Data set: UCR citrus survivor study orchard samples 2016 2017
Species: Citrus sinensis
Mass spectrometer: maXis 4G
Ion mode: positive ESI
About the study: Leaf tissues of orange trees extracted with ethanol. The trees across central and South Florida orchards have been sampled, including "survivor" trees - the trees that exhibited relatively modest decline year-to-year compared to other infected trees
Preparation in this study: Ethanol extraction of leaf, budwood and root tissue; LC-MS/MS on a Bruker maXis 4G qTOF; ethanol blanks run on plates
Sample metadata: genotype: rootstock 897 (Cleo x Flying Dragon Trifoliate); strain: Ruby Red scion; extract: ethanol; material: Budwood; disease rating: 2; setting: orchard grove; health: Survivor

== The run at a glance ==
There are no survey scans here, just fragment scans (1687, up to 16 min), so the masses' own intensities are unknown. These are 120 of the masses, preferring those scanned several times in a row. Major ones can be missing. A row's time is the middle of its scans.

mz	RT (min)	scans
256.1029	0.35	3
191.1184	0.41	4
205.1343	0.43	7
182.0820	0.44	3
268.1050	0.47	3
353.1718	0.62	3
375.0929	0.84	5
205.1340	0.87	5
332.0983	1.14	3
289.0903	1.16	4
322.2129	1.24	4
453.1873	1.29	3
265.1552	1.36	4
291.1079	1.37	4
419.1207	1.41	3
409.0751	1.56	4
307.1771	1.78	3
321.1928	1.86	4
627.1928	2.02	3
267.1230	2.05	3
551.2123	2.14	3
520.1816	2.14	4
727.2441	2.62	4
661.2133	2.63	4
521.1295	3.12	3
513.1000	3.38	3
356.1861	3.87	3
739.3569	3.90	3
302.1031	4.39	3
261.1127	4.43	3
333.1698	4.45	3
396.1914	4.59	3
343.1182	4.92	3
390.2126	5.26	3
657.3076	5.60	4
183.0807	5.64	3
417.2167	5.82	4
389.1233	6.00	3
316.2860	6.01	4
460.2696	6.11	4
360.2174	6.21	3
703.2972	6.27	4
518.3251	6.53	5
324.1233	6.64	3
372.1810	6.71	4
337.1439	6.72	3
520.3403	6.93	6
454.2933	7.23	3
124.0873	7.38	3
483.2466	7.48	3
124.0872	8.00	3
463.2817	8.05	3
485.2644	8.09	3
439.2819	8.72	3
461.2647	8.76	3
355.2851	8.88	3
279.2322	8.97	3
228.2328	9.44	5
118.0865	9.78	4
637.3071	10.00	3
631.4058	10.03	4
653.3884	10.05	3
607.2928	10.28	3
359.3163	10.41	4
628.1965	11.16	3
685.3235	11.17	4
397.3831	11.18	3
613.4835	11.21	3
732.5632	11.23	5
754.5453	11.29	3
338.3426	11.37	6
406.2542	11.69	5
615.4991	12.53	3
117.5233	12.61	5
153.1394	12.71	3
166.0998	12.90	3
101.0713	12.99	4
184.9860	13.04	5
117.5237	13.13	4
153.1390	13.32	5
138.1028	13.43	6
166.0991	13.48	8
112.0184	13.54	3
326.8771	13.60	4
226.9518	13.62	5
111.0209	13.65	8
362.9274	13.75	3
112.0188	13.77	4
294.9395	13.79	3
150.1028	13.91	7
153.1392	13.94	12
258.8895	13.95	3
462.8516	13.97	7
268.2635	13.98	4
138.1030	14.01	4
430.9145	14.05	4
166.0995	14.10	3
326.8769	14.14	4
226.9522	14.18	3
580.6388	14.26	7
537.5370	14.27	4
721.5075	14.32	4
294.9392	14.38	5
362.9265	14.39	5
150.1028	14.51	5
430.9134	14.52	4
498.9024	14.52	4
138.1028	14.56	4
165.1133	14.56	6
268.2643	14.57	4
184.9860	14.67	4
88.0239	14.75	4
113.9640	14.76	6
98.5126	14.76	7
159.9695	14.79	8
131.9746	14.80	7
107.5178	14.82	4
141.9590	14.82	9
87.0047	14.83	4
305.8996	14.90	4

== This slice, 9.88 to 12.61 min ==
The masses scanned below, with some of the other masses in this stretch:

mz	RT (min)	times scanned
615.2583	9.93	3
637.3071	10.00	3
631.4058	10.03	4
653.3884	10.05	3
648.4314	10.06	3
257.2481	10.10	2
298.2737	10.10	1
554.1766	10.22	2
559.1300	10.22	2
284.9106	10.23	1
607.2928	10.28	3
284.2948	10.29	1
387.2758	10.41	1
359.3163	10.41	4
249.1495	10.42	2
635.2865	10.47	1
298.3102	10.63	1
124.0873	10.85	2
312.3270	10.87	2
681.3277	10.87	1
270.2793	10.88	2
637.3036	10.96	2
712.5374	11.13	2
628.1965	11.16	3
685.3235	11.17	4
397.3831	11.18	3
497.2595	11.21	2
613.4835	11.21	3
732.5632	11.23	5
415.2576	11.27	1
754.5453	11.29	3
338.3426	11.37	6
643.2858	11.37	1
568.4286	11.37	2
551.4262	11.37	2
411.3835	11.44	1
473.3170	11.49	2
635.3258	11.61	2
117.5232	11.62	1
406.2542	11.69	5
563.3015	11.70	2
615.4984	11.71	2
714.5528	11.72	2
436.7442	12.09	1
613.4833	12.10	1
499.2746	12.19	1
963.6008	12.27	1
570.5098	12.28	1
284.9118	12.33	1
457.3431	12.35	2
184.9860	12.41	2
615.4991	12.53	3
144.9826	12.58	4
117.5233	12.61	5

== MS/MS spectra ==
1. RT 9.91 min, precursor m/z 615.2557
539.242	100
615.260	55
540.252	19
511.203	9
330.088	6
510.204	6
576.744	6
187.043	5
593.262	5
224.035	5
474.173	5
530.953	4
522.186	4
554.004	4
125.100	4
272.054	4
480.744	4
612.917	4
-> Tentative composition C34H40NaO9+. A better scan would help confirm this. Confidence 0.82.
Annotated peaks: 540.252 C34H36O6+•; 615.260 C34H40NaO9+ (precursor)

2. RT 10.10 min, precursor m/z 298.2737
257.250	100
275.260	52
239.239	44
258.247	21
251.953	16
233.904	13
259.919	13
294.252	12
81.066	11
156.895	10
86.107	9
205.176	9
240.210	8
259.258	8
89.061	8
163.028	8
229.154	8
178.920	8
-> Tentative composition C18H36NO2+. Some main peaks are unassigned, so the spectrum may be mixed.

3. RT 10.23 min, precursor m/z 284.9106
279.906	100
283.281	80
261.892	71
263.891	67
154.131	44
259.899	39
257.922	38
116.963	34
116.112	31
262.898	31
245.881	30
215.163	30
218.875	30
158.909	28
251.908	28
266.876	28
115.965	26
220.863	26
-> Reads as inorganic or metal-containing ion. Confidence 0.65.

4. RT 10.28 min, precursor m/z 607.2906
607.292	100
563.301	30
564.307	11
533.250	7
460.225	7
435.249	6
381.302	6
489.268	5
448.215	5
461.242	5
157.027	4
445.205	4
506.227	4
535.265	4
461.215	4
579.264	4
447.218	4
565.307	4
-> C36H39N4O5+; most likely C36H38N4O5 as [M+H]+. No structure assigned. Confidence 0.75. Likely class: Tetrapyrroles and derivatives. A better scan would help confirm this.
Annotated peaks: 448.215 C30H28N2O2+•; 460.225 C27H30N3O4+; 461.215 C35H27N+•; 461.242 C28H33N2O4+; 489.268 C34H35NO2+•; 563.301 C35H39N4O3+ (loss of CO2); 607.292 C36H39N4O5+ (precursor)

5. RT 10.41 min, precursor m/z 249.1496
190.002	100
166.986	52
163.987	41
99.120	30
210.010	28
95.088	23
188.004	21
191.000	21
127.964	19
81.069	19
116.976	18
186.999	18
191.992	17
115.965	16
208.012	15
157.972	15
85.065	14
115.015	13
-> Small ions: 85.065 C5H9O+.

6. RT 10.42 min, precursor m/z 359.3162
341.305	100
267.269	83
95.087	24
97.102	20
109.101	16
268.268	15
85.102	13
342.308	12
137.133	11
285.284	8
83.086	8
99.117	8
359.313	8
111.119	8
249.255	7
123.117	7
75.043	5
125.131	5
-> [M+H]+ of C21H42O4. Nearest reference: MG 18:0; the fit is partial. Belongs to monoacylglycerol.
Annotated peaks: 75.043 C3H7O2+; 83.086 C6H11+; 85.102 C6H13+; 95.087 C7H11+; 97.102 C7H13+; 99.117 C7H15+; 109.101 C8H13+; 123.117 C9H15+; 137.133 C10H17+; 267.269 C18H35O+ (loss of C3H8O3); 341.305 C21H41O3+ (loss of H2O); 359.313 C21H43O4+ (precursor)

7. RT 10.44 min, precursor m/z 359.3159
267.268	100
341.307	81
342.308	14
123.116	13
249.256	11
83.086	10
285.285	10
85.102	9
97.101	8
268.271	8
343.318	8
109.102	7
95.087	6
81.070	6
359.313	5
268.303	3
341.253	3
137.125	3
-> The ion is C21H43O4+. A better scan would help confirm this. Confidence 0.98.
Annotated peaks: 81.070 C6H9+; 83.086 C6H11+; 85.102 C6H13+; 95.087 C7H11+; 97.101 C7H13+; 109.102 C8H13+; 123.116 C9H15+; 267.268 C18H35O+ (loss of C3H8O3); 359.313 C21H43O4+ (precursor)

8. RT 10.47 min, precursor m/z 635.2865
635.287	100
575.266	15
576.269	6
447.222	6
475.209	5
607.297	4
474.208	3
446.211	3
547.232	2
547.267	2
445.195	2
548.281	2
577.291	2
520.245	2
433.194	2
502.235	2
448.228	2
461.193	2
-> C37H39N4O6+; most likely C37H38N4O6 as [M+H]+. No structure assigned. A better scan would help confirm this. Confidence 0.82.
Annotated peaks: 433.194 C34H25+; 445.195 C35H25+; 446.211 C31H28NO2+; 447.222 C31H29NO2+•; 461.193 C26H27N3O5+•; 474.208 C32H28NO3+; 475.209 C27H29N3O5+•; 502.235 C29H32N3O5+; 520.245 C29H34N3O6+; 547.232 C33H31N4O4+ (loss of C4H8O2); 548.281 C36H38NO4+ (loss of CHN3O2); 575.266 C35H35N4O4+ (loss of C2H4O2); 635.287 C37H39N4O6+ (precursor)

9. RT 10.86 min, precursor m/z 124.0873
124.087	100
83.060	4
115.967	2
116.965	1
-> The ion is C6H10N3+. Confidence 0.98.
Annotated peaks: 83.060 C4H7N2+ (loss of C2H3N); 124.087 C6H10N3+ (precursor)

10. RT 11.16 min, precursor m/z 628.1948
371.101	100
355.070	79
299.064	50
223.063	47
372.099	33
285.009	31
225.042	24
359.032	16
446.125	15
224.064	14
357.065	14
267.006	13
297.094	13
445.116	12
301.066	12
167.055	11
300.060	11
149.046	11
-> Reads as siloxane background ion. Confidence 0.95.

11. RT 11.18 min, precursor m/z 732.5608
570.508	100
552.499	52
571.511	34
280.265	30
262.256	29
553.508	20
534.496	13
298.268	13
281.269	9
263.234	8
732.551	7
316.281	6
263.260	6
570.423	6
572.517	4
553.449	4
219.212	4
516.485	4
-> C40H78NO10+; most likely C40H77NO10 as [M+H]+. No structure assigned. Confidence 0.95. Likely class: Sphingolipids.
Annotated peaks: 280.265 C18H34NO+; 552.499 C34H66NO4+; 553.449 C33H61O6+; 570.423 C28H60NO10+; 570.508 C34H68NO5+

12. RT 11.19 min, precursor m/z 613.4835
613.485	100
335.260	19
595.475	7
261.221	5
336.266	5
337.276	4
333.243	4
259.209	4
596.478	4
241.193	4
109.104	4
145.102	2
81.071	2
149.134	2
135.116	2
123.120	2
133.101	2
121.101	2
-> The ion is C39H65O5+. Confidence 1.00. Likely class: Glycerolipids.
Annotated peaks: 81.071 C6H9+; 121.101 C9H13+; 133.101 C10H13+; 145.102 C11H13+; 261.221 C18H29O+; 333.243 C21H33O3+; 335.260 C21H35O3+; 337.276 C21H37O3+; 595.475 C39H63O4+ (loss of H2O); 596.478 C39H64O4+•; 613.485 C39H65O5+ (precursor)

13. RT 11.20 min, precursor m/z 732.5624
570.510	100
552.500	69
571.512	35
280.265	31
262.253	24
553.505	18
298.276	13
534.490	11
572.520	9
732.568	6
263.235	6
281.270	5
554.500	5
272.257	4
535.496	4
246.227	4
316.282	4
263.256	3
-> C40H78NO10+; most likely C40H77NO10 as [M+H]+. No structure assigned. Confidence 0.98. Likely class: Sphingolipids.
Annotated peaks: 262.253 C18H32N+; 280.265 C18H34NO+; 298.276 C18H36NO2+; 534.490 C34H64NO3+; 552.500 C34H66NO4+; 570.510 C34H68NO5+; 732.568 C40H78NO10+ (precursor)

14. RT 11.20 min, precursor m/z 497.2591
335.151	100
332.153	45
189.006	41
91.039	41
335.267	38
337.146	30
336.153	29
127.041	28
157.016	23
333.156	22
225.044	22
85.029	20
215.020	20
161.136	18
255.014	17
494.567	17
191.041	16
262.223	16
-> Small ions: 91.039 C3H7O3+, 85.029 C4H5O2+.

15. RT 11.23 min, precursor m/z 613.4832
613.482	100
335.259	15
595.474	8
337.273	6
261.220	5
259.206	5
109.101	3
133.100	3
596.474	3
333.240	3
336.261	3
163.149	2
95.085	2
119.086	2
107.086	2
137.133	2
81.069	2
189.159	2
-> C39H65O5+; most likely C39H64O5 as [M+H]+. No structure assigned. Confidence 0.93. Likely class: Glycerolipids.
Annotated peaks: 81.069 C6H9+; 95.085 C7H11+; 107.086 C8H11+; 109.101 C8H13+; 119.086 C9H11+; 133.100 C10H13+; 137.133 C10H17+; 163.149 C12H19+; 259.206 C18H27O+; 335.259 C21H35O3+; 337.273 C21H37O3+; 595.474 C39H63O4+ (loss of H2O); 613.482 C39H65O5+ (precursor)

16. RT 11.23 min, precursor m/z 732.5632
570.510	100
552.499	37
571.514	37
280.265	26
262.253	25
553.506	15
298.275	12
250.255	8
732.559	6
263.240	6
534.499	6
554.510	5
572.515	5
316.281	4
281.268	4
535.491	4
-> C40H78NO10+; most likely C40H77NO10 as [M+H]+. No structure assigned. Confidence 0.96. Likely class: Sphingolipids.
Annotated peaks: 262.253 C18H32N+; 280.265 C18H34NO+; 298.275 C18H36NO2+; 552.499 C34H66NO4+; 570.510 C34H68NO5+; 732.559 C40H78NO10+ (precursor)

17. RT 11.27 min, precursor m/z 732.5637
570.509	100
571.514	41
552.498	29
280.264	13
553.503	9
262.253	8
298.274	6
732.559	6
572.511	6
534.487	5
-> C40H78NO10+; most likely C40H77NO10 as [M+H]+. No structure assigned. Confidence 0.96. Likely class: Sphingolipids.
Annotated peaks: 262.253 C18H32N+; 280.264 C18H34NO+; 298.274 C18H36NO2+; 534.487 C34H64NO3+; 552.498 C34H66NO4+; 570.509 C34H68NO5+; 732.559 C40H78NO10+ (precursor)

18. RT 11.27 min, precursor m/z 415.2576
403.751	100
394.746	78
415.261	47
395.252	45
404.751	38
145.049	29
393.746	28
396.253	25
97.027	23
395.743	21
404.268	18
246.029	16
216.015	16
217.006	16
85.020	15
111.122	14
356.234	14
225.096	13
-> Mass differences fit HF to 395.252.

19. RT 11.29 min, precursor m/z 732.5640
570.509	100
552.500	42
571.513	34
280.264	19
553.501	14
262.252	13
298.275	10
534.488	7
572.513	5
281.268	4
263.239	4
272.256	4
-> C40H78NO10+; most likely C40H77NO10 as [M+H]+. No structure assigned. Confidence 0.99. Likely class: Sphingolipids.
Annotated peaks: 262.252 C18H32N+; 280.264 C18H34NO+; 298.275 C18H36NO2+; 534.488 C34H64NO3+; 552.500 C34H66NO4+; 570.509 C34H68NO5+

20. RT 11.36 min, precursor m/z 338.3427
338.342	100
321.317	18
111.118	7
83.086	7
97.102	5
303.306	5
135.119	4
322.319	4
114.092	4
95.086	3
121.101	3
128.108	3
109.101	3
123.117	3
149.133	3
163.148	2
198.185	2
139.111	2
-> C22H44NO+; most likely C22H43NO as [M+H]+. No structure assigned. Confidence 0.96. Likely class: Fatty Acyls.
Annotated peaks: 83.086 C6H11+; 95.086 C7H11+; 97.102 C7H13+; 109.101 C8H13+; 111.118 C8H15+; 114.092 C6H12NO+; 121.101 C9H13+; 123.117 C9H15+; 128.108 C7H14NO+; 139.111 C9H15O+; 149.133 C11H17+; 163.148 C12H19+; 198.185 C12H24NO+; 303.306 C22H39+ (loss of H2O + NH3); 321.317 C22H41O+ (loss of NH3); 338.342 C22H44NO+ (precursor)

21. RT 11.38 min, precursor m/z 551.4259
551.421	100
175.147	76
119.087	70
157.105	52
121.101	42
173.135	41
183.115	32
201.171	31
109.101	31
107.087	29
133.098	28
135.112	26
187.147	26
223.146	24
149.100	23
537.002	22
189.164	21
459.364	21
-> Small ions: 135.112 C5H15N2O2+, 121.101 C9H13+, 109.101 C8H13+.

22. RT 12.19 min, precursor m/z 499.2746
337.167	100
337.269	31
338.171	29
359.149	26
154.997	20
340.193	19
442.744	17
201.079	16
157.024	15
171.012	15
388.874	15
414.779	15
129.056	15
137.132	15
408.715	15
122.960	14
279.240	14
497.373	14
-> Small ions: 137.132 C10H17+.

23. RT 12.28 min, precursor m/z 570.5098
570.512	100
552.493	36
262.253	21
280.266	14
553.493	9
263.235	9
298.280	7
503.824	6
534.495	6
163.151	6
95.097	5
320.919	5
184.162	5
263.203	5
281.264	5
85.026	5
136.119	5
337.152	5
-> Tentative composition C34H68NO5+.

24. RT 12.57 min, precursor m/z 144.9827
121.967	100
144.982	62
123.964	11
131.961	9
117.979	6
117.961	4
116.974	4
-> Reads as inorganic or metal-containing ion. Confidence 0.80.

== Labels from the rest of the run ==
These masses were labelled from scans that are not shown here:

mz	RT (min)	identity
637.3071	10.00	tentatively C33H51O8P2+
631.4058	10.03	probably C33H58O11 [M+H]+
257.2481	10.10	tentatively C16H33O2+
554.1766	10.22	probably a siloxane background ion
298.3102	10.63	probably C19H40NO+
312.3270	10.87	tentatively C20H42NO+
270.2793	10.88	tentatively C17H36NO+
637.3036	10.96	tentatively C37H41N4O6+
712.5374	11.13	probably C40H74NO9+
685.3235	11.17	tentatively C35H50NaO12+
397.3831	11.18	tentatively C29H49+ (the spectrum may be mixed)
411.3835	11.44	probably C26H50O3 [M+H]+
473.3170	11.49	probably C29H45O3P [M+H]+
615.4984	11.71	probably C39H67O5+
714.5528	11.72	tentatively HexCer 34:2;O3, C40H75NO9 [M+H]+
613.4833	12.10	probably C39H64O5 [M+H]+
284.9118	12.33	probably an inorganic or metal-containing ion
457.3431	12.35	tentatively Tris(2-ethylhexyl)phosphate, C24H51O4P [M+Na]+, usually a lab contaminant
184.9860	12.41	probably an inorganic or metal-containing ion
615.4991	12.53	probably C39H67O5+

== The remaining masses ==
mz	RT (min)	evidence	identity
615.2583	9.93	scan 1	tentatively C34H40NaO9+
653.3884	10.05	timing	probably [M+Na]+ of the molecule that gives 631.4058 (C33H58O11)
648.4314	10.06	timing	probably [M+NH4]+ of the molecule that gives 631.4058 (C33H58O11)
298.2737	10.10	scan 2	tentatively C18H36NO2+ (the spectrum may be mixed)
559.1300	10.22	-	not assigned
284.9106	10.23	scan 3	probably an inorganic or metal-containing ion
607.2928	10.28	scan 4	probably C36H38N4O5 [M+H]+
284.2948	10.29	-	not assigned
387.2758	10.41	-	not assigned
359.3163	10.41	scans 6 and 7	tentatively MG 18:0 or an isomer, C21H42O4 [M+H]+
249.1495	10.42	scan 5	not assigned
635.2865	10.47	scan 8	probably C37H38N4O6 [M+H]+
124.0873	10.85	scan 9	C6H10N3+
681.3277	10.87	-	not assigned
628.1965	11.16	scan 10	probably a siloxane background ion
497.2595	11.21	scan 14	not assigned
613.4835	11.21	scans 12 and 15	probably C39H64O5 [M+H]+
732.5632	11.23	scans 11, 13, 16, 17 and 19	probably C40H77NO10 [M+H]+
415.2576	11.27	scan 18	not assigned
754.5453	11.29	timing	probably [M+Na]+ of the molecule that gives 732.5632 (C40H77NO10)
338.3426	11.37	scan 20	probably C22H43NO [M+H]+
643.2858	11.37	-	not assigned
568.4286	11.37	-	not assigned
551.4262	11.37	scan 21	not assigned
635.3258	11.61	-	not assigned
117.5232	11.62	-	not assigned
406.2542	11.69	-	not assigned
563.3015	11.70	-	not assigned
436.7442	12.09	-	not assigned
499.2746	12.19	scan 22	not assigned
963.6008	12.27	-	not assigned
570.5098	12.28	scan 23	tentatively C34H68NO5+
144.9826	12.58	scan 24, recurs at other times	probably an inorganic or metal-containing ion (perhaps background, or a peak's tail)
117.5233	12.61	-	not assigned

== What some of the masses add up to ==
- At 10.03 min, 3 masses probably come from one molecule, C33H58O11: 631.4058 [M+H]+, 653.3884 [M+Na]+ and 648.4314 [M+NH4]+.
- At 11.23 min, 2 masses probably come from one molecule, C40H77NO10: 732.5632 [M+H]+ and 754.5453 [M+Na]+.